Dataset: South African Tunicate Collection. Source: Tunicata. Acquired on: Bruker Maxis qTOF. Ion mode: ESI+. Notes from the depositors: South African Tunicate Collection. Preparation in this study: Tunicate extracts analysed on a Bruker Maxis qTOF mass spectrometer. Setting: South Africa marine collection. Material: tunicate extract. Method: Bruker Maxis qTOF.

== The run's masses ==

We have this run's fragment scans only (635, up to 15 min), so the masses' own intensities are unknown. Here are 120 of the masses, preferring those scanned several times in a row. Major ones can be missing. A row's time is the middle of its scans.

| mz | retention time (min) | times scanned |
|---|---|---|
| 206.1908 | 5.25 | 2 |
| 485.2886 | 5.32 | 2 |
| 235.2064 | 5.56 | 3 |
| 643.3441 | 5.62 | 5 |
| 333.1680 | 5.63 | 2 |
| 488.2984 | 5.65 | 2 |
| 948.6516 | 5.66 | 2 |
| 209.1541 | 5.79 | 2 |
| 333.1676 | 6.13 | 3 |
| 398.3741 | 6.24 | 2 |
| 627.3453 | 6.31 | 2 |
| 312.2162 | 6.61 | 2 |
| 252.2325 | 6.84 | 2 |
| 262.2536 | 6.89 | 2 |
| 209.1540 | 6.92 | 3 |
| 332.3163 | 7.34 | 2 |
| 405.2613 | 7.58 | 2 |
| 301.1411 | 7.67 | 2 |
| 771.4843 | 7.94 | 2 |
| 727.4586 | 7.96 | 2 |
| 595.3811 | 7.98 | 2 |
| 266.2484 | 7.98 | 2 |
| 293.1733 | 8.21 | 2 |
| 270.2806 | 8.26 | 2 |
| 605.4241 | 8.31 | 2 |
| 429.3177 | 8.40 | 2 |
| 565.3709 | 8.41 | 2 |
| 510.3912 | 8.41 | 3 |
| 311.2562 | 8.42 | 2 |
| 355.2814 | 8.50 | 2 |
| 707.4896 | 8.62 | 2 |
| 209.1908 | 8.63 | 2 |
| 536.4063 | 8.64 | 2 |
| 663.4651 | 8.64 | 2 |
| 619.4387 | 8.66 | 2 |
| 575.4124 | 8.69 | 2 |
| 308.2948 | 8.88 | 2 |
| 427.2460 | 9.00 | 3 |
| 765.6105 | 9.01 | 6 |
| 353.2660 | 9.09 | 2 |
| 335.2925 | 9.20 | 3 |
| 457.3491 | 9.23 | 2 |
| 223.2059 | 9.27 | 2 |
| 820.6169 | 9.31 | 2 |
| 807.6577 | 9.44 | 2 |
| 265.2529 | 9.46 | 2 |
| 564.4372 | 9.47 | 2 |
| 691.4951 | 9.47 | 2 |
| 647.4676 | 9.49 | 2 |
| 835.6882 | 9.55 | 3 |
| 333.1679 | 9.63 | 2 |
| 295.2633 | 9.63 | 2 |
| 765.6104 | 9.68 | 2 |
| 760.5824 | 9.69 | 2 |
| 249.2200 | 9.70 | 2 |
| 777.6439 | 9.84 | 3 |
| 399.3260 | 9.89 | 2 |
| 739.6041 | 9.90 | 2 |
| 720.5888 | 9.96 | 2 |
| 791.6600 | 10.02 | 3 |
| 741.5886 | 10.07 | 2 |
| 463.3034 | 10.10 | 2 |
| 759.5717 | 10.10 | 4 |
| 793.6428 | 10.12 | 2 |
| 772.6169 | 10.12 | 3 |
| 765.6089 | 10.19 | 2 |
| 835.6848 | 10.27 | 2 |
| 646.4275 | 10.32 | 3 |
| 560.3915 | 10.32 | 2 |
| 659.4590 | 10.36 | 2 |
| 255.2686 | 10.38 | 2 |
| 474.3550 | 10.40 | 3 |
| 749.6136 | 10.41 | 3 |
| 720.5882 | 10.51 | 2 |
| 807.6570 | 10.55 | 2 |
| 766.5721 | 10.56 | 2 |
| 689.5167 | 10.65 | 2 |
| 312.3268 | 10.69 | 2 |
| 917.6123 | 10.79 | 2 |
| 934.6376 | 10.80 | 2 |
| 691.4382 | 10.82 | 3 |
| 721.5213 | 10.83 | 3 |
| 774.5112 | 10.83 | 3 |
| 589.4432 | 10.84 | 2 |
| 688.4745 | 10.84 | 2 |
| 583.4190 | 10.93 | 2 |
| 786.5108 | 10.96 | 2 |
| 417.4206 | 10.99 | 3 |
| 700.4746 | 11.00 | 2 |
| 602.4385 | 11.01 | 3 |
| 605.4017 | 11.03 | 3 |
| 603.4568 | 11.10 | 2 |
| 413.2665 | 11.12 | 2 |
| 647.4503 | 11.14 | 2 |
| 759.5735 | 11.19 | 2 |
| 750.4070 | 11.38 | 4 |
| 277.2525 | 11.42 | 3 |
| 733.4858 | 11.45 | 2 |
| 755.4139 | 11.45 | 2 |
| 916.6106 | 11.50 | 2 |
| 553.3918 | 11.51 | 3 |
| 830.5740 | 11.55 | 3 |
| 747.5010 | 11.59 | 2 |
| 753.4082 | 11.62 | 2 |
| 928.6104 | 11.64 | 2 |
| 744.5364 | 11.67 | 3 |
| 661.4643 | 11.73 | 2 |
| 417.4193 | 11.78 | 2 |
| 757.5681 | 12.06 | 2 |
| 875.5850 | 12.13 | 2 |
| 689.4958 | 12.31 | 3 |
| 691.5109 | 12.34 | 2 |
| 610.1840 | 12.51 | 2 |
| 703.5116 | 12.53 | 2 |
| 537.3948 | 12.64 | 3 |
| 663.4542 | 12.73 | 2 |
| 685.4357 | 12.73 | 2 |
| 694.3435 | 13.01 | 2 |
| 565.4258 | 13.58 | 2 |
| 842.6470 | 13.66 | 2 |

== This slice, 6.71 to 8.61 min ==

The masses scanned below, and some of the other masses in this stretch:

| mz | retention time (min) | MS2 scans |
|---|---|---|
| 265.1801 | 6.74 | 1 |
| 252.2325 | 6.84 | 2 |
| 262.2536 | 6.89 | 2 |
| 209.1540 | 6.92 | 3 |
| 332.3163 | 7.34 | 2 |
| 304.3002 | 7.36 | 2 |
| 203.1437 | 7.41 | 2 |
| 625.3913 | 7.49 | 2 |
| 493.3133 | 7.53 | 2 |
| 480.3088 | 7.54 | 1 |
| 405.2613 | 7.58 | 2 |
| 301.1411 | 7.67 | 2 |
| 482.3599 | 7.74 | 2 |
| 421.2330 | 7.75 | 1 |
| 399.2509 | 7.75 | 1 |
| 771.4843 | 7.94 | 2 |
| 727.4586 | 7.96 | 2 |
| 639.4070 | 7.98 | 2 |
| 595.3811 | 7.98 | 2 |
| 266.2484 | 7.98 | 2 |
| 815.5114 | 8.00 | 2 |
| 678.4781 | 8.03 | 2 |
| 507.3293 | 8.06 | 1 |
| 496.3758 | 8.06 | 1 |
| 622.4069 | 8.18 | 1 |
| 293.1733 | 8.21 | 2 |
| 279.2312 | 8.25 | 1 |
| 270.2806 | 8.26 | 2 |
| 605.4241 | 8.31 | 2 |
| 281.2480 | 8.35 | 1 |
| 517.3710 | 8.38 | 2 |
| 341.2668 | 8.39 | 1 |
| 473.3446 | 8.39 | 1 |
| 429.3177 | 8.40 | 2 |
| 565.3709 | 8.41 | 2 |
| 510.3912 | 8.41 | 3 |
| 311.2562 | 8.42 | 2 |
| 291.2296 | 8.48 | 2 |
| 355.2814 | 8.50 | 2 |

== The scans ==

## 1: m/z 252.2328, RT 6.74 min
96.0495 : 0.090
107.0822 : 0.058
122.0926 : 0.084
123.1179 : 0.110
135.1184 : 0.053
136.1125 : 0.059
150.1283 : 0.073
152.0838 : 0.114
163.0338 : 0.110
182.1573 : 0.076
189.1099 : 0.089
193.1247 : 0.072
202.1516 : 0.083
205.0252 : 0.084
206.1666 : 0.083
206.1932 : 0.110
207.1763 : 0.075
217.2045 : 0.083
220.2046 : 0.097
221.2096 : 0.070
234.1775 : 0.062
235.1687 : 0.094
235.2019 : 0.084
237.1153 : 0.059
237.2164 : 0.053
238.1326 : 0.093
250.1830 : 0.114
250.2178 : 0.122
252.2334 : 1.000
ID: Ion formula probably C16H30NO+.

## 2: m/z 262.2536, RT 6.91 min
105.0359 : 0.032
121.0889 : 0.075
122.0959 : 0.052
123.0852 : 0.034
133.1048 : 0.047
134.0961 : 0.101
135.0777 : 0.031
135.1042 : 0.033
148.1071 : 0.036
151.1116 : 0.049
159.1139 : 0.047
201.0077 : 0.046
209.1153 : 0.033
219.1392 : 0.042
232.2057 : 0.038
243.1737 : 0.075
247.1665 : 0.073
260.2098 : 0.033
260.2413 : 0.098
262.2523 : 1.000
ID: Ion formula probably C18H32N+. This scan alone may not settle the call.

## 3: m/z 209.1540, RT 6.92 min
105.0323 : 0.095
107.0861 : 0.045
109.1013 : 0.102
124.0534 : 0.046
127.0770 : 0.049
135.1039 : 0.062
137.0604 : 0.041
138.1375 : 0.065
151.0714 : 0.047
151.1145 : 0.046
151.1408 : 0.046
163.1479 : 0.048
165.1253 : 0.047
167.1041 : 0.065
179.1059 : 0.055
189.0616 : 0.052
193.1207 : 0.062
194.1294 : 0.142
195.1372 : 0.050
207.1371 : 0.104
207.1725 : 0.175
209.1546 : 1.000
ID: Ion formula probably C13H21O2+.

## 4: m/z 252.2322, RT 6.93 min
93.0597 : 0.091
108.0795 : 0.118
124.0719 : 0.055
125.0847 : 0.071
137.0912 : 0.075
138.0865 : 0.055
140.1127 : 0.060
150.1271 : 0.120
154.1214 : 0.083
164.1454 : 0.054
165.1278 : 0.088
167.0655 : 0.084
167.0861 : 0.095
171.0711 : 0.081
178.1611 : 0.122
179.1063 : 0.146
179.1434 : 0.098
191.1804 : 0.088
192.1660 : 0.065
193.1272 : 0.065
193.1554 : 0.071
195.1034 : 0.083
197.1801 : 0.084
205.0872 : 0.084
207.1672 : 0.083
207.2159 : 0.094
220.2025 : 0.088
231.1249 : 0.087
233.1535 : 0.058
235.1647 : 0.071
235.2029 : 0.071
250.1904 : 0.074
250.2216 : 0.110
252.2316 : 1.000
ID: Ion formula probably C16H30NO+.

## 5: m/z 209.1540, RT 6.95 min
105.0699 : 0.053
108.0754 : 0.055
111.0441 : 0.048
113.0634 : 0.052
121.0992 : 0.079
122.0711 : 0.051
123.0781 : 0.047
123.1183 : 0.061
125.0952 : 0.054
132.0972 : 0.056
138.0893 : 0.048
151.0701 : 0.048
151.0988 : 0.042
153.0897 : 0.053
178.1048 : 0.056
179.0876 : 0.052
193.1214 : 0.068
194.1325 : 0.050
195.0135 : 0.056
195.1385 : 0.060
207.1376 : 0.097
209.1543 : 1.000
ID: Likely formula C13H20O2 ([M+H]+, ion C13H21O2+).

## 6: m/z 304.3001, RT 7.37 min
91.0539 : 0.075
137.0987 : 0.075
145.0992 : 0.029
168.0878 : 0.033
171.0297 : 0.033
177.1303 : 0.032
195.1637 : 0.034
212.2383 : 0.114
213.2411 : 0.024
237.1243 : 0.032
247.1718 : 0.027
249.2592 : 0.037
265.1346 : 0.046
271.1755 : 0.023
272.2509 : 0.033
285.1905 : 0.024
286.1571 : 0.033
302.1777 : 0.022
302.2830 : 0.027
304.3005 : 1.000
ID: Composition C21H38N+; not identified further.

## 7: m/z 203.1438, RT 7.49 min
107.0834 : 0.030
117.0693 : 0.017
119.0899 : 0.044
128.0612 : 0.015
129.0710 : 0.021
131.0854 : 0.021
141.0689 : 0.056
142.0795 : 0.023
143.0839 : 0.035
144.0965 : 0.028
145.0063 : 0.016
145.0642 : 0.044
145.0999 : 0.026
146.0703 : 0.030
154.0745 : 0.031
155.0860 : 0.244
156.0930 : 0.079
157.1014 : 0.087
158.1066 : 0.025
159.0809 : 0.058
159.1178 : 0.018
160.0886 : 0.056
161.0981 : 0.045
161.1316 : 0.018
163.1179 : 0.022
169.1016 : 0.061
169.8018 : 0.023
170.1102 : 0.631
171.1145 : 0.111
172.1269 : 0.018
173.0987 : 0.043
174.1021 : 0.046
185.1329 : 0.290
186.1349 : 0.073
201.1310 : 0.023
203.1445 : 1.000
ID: Composition C14H19O+; not identified further.
Fragment ions:
141.0689 C11H9+
145.0642 C10H9O+ (loss of C4H10)
155.0860 C12H11+
157.1014 C12H13+ (loss of C2H6O)
159.0809 C11H11O+ (loss of C3H8)
169.1016 C13H13+
185.1329 C14H17+ (loss of H2O)
203.1445 precursor

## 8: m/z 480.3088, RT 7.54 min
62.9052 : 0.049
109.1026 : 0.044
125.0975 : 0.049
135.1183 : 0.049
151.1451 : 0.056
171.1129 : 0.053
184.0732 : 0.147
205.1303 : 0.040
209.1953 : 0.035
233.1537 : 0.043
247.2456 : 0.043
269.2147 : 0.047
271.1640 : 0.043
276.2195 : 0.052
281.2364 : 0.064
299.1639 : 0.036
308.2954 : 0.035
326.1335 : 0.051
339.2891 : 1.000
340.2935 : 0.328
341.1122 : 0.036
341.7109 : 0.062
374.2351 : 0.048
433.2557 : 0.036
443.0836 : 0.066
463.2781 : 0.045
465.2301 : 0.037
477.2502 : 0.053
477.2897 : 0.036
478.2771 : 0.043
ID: Composition C23H47NO7P+; not identified further. Likely class: Glycerophospholipids.
Fragment ions:
109.1026 C8H13+
125.0975 C8H13O+
135.1183 C10H15+
184.0732 C5H15NO4P+
233.1537 C15H21O2+
276.2195 C14H30NO4+
339.2891 C21H39O3+ (loss of C2H8NO4P)

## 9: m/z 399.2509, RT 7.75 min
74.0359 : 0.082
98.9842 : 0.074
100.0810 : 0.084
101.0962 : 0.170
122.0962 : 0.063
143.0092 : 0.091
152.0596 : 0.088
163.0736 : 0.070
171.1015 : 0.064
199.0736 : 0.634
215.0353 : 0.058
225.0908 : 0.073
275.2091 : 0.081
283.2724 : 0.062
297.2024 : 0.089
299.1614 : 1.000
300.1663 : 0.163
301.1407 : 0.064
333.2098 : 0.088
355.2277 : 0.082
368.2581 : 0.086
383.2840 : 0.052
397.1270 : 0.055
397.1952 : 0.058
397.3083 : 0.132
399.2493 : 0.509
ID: Level 3: C18H39O7P | [M+H]+ | Tri(butoxyethyl)phosphate or isomer | C(COP(=O)(OCCOCCCC)OCCOCCCC)OCCCC The spectrum does not separate it from CCCCOC(C)OP(=O)(OC(C)OCCCC)OC(C)OCCCC.
Fragment ions:
98.9842 H4O4P+
101.0962 C6H13O+
199.0736 C6H16O5P+
225.0908 C8H18O5P+ (loss of C10H22O2)
299.1614 C12H28O6P+ (loss of C6H12O)
399.2493 precursor

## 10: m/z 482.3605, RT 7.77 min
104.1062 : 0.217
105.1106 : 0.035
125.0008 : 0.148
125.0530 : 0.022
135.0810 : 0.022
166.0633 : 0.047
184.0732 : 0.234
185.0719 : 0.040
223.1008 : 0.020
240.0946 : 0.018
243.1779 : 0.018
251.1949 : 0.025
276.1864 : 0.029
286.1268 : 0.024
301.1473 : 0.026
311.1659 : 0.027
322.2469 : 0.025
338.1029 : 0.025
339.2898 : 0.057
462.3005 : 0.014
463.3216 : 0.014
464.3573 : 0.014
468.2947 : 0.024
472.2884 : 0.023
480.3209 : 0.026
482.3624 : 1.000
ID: A weak lead: LPC O-16:0, C24H52NO6P, [M+H]+.
Fragment ions:
104.1062 C5H14NO+
125.0008 C2H6O4P+
135.0810 C9H11O+
166.0633 C5H13NO3P+
184.0732 C5H15NO4P+
339.2898 C21H39O3+
482.3624 precursor

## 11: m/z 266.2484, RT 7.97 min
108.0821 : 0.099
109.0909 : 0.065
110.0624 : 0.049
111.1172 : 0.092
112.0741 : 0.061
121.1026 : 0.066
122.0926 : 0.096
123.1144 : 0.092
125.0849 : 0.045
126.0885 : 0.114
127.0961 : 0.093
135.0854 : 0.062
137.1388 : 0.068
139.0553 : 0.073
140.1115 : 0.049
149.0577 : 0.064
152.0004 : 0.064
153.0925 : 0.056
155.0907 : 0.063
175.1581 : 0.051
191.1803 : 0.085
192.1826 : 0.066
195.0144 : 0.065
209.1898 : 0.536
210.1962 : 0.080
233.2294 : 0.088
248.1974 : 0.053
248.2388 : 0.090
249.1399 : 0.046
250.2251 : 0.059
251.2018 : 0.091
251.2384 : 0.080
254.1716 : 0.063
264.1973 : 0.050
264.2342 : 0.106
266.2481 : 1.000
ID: Composition C17H32NO+; not identified further.

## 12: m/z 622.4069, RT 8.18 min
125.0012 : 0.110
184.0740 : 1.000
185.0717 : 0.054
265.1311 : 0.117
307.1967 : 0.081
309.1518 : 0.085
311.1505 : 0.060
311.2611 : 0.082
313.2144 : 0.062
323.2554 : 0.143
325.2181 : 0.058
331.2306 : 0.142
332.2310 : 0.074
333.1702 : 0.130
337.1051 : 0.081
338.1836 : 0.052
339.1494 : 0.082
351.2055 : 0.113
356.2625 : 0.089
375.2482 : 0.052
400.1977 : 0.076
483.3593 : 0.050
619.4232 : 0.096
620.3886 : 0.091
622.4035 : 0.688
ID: [M+H]+ of PS O-25:1, C31H60NO9P.
Fragment ions:
125.0012 C2H6O4P+
184.0740 C5H15NO4P+
311.1505 C16H23O6+
325.2181 C22H29O2+
483.3593 C28H52O4P+ (loss of C3H9NO5)
622.4035 precursor

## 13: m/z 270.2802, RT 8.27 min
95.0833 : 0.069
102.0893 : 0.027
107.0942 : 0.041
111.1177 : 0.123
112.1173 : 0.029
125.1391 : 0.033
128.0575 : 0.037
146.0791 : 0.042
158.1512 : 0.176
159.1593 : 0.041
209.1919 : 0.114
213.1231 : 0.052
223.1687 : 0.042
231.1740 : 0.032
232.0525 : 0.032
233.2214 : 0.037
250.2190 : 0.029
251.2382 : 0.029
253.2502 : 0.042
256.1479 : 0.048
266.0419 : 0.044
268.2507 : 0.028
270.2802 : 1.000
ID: Ion formula probably C17H36NO+. This scan alone may not settle the call.

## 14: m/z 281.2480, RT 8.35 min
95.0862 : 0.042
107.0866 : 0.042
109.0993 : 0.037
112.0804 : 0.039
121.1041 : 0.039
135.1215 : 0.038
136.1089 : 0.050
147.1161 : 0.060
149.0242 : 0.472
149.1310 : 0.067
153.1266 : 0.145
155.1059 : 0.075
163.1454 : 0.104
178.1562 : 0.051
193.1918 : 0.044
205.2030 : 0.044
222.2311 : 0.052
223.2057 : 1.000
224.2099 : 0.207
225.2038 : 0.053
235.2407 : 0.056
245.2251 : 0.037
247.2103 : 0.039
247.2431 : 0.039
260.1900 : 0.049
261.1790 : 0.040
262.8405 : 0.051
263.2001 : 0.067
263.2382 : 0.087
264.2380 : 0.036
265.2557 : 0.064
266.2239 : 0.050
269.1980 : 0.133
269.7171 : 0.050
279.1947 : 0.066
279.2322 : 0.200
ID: Composition C18H33O2+; not identified further.
Fragment ions:
95.0862 C7H11+ (loss of C11H22O2)
107.0866 C8H11+ (loss of C10H22O2)
147.1161 C11H15+
153.1266 C10H17O+ (loss of C8H16O)
155.1059 C9H15O2+ (loss of C9H18)
223.2057 C15H27O+ (loss of C3H6O)
235.2407 C17H31+ (loss of CH2O2)
263.2382 C18H31O+ (loss of H2O)

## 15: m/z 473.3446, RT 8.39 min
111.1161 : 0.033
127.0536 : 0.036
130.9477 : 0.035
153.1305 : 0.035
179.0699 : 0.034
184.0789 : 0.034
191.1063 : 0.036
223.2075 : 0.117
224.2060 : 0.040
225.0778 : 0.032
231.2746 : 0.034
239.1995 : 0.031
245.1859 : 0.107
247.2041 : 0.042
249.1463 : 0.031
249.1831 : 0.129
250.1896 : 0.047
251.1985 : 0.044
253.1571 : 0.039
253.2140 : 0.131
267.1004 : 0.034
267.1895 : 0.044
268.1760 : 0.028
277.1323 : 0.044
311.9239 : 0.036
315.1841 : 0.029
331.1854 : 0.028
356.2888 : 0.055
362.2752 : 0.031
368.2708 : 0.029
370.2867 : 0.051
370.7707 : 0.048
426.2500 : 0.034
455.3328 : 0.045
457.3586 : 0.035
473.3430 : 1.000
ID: Mass differences fit H2O to 455.3328. Small ions: 111.1161 C8H15+.

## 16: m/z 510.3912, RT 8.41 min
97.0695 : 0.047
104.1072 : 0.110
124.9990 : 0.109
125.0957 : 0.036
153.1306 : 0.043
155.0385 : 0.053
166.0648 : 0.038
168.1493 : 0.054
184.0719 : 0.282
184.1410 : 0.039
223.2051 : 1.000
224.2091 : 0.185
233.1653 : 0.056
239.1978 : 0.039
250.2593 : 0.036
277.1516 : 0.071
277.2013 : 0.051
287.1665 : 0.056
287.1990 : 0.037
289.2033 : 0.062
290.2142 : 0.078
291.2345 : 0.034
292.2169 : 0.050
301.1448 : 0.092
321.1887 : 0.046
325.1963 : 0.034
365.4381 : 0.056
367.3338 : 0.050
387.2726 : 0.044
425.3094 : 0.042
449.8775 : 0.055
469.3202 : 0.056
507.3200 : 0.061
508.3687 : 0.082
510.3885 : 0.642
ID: A weak lead: LPC O-18:0, C26H56NO6P, [M+H]+.
Fragment ions:
104.1072 C5H14NO+
124.9990 C2H6O4P+
223.2051 C15H27O+
510.3885 precursor

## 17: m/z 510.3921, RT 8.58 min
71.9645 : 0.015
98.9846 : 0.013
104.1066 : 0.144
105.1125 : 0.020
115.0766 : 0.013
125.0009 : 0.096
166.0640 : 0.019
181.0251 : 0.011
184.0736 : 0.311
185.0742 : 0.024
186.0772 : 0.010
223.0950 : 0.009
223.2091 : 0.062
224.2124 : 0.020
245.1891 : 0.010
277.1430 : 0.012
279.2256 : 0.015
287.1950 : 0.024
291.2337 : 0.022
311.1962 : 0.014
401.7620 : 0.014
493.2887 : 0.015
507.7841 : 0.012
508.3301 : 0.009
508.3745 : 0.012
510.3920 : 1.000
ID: Likely the lipid LPC O-18:0 (C26H56NO6P, [M+H]+).
Fragment ions:
98.9846 H4O4P+
104.1066 C5H14NO+
115.0766 C6H11O2+
125.0009 C2H6O4P+
166.0640 C5H13NO3P+
184.0736 C5H15NO4P+
510.3920 precursor

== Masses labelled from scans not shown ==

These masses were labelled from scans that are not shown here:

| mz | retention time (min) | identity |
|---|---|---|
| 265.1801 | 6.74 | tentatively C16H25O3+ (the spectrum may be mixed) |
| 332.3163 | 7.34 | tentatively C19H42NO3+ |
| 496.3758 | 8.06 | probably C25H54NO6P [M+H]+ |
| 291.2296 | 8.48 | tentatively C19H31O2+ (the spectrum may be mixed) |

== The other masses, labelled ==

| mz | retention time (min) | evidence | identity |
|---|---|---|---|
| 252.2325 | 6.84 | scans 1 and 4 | tentatively C16H30NO+ |
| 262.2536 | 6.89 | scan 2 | tentatively C18H32N+ |
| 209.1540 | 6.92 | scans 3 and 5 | probably C13H20O2 [M+H]+ |
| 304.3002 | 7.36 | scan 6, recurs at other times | probably C21H38N+ (perhaps background, or a peak's tail) |
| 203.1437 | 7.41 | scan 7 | C14H19O+ |
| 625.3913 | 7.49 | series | probably an ethoxylated polymer, one of a series 44.026 Da apart in neutral mass |
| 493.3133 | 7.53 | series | probably an ethoxylated polymer, one of a series 44.026 Da apart in neutral mass |
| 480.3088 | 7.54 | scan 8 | C23H47NO7P+ |
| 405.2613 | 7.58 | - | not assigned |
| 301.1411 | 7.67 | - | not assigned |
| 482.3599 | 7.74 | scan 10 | tentatively LPC O-16:0, C24H52NO6P [M+H]+ |
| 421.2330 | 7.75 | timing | probably [M+Na]+ of the molecule that gives 399.2509 (tentatively Tri(butoxyethyl)phosphate or an isomer), usually a lab contaminant |
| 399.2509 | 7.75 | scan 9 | tentatively Tri(butoxyethyl)phosphate or an isomer, C18H39O7P [M+H]+, usually a lab contaminant |
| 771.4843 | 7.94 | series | probably an ethoxylated polymer, one of a series 44.026 Da apart in neutral mass |
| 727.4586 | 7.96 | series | probably an ethoxylated polymer, one of a series 44.026 Da apart in neutral mass |
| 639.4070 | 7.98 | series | probably an ethoxylated polymer, one of a series 44.026 Da apart in neutral mass |
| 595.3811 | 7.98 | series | probably an ethoxylated polymer, one of a series 44.026 Da apart in neutral mass |
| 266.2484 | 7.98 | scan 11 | probably C17H32NO+ |
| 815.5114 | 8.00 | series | probably an ethoxylated polymer, one of a series 44.026 Da apart in neutral mass |
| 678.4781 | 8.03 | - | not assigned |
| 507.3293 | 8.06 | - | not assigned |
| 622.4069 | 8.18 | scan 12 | PS O-25:1, C31H60NO9P [M+H]+ |
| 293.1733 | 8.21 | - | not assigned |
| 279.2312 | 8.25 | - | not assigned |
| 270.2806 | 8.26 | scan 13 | tentatively C17H36NO+ |
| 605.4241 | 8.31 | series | probably an ethoxylated polymer, one of a series 44.026 Da apart in neutral mass |
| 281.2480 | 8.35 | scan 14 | C18H33O2+ |
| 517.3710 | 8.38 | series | probably an ethoxylated polymer, one of a series 44.026 Da apart in neutral mass |
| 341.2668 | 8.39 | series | probably an ethoxylated polymer, one of a series 44.026 Da apart in neutral mass |
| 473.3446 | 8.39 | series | probably an ethoxylated polymer, one of a series 44.026 Da apart in neutral mass |
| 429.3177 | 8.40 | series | probably an ethoxylated polymer, one of a series 44.026 Da apart in neutral mass |
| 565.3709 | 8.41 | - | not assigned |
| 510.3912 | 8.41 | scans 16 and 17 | likely LPC O-18:0, C26H56NO6P [M+H]+ |
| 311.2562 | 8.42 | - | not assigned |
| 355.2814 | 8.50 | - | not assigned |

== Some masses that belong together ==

- At 7.75 min, 2 masses probably come from one molecule, tentatively Tri(butoxyethyl)phosphate or an isomer (C18H39O7P), usually a lab contaminant: 399.2509 [M+H]+ and 421.2330 [M+Na]+.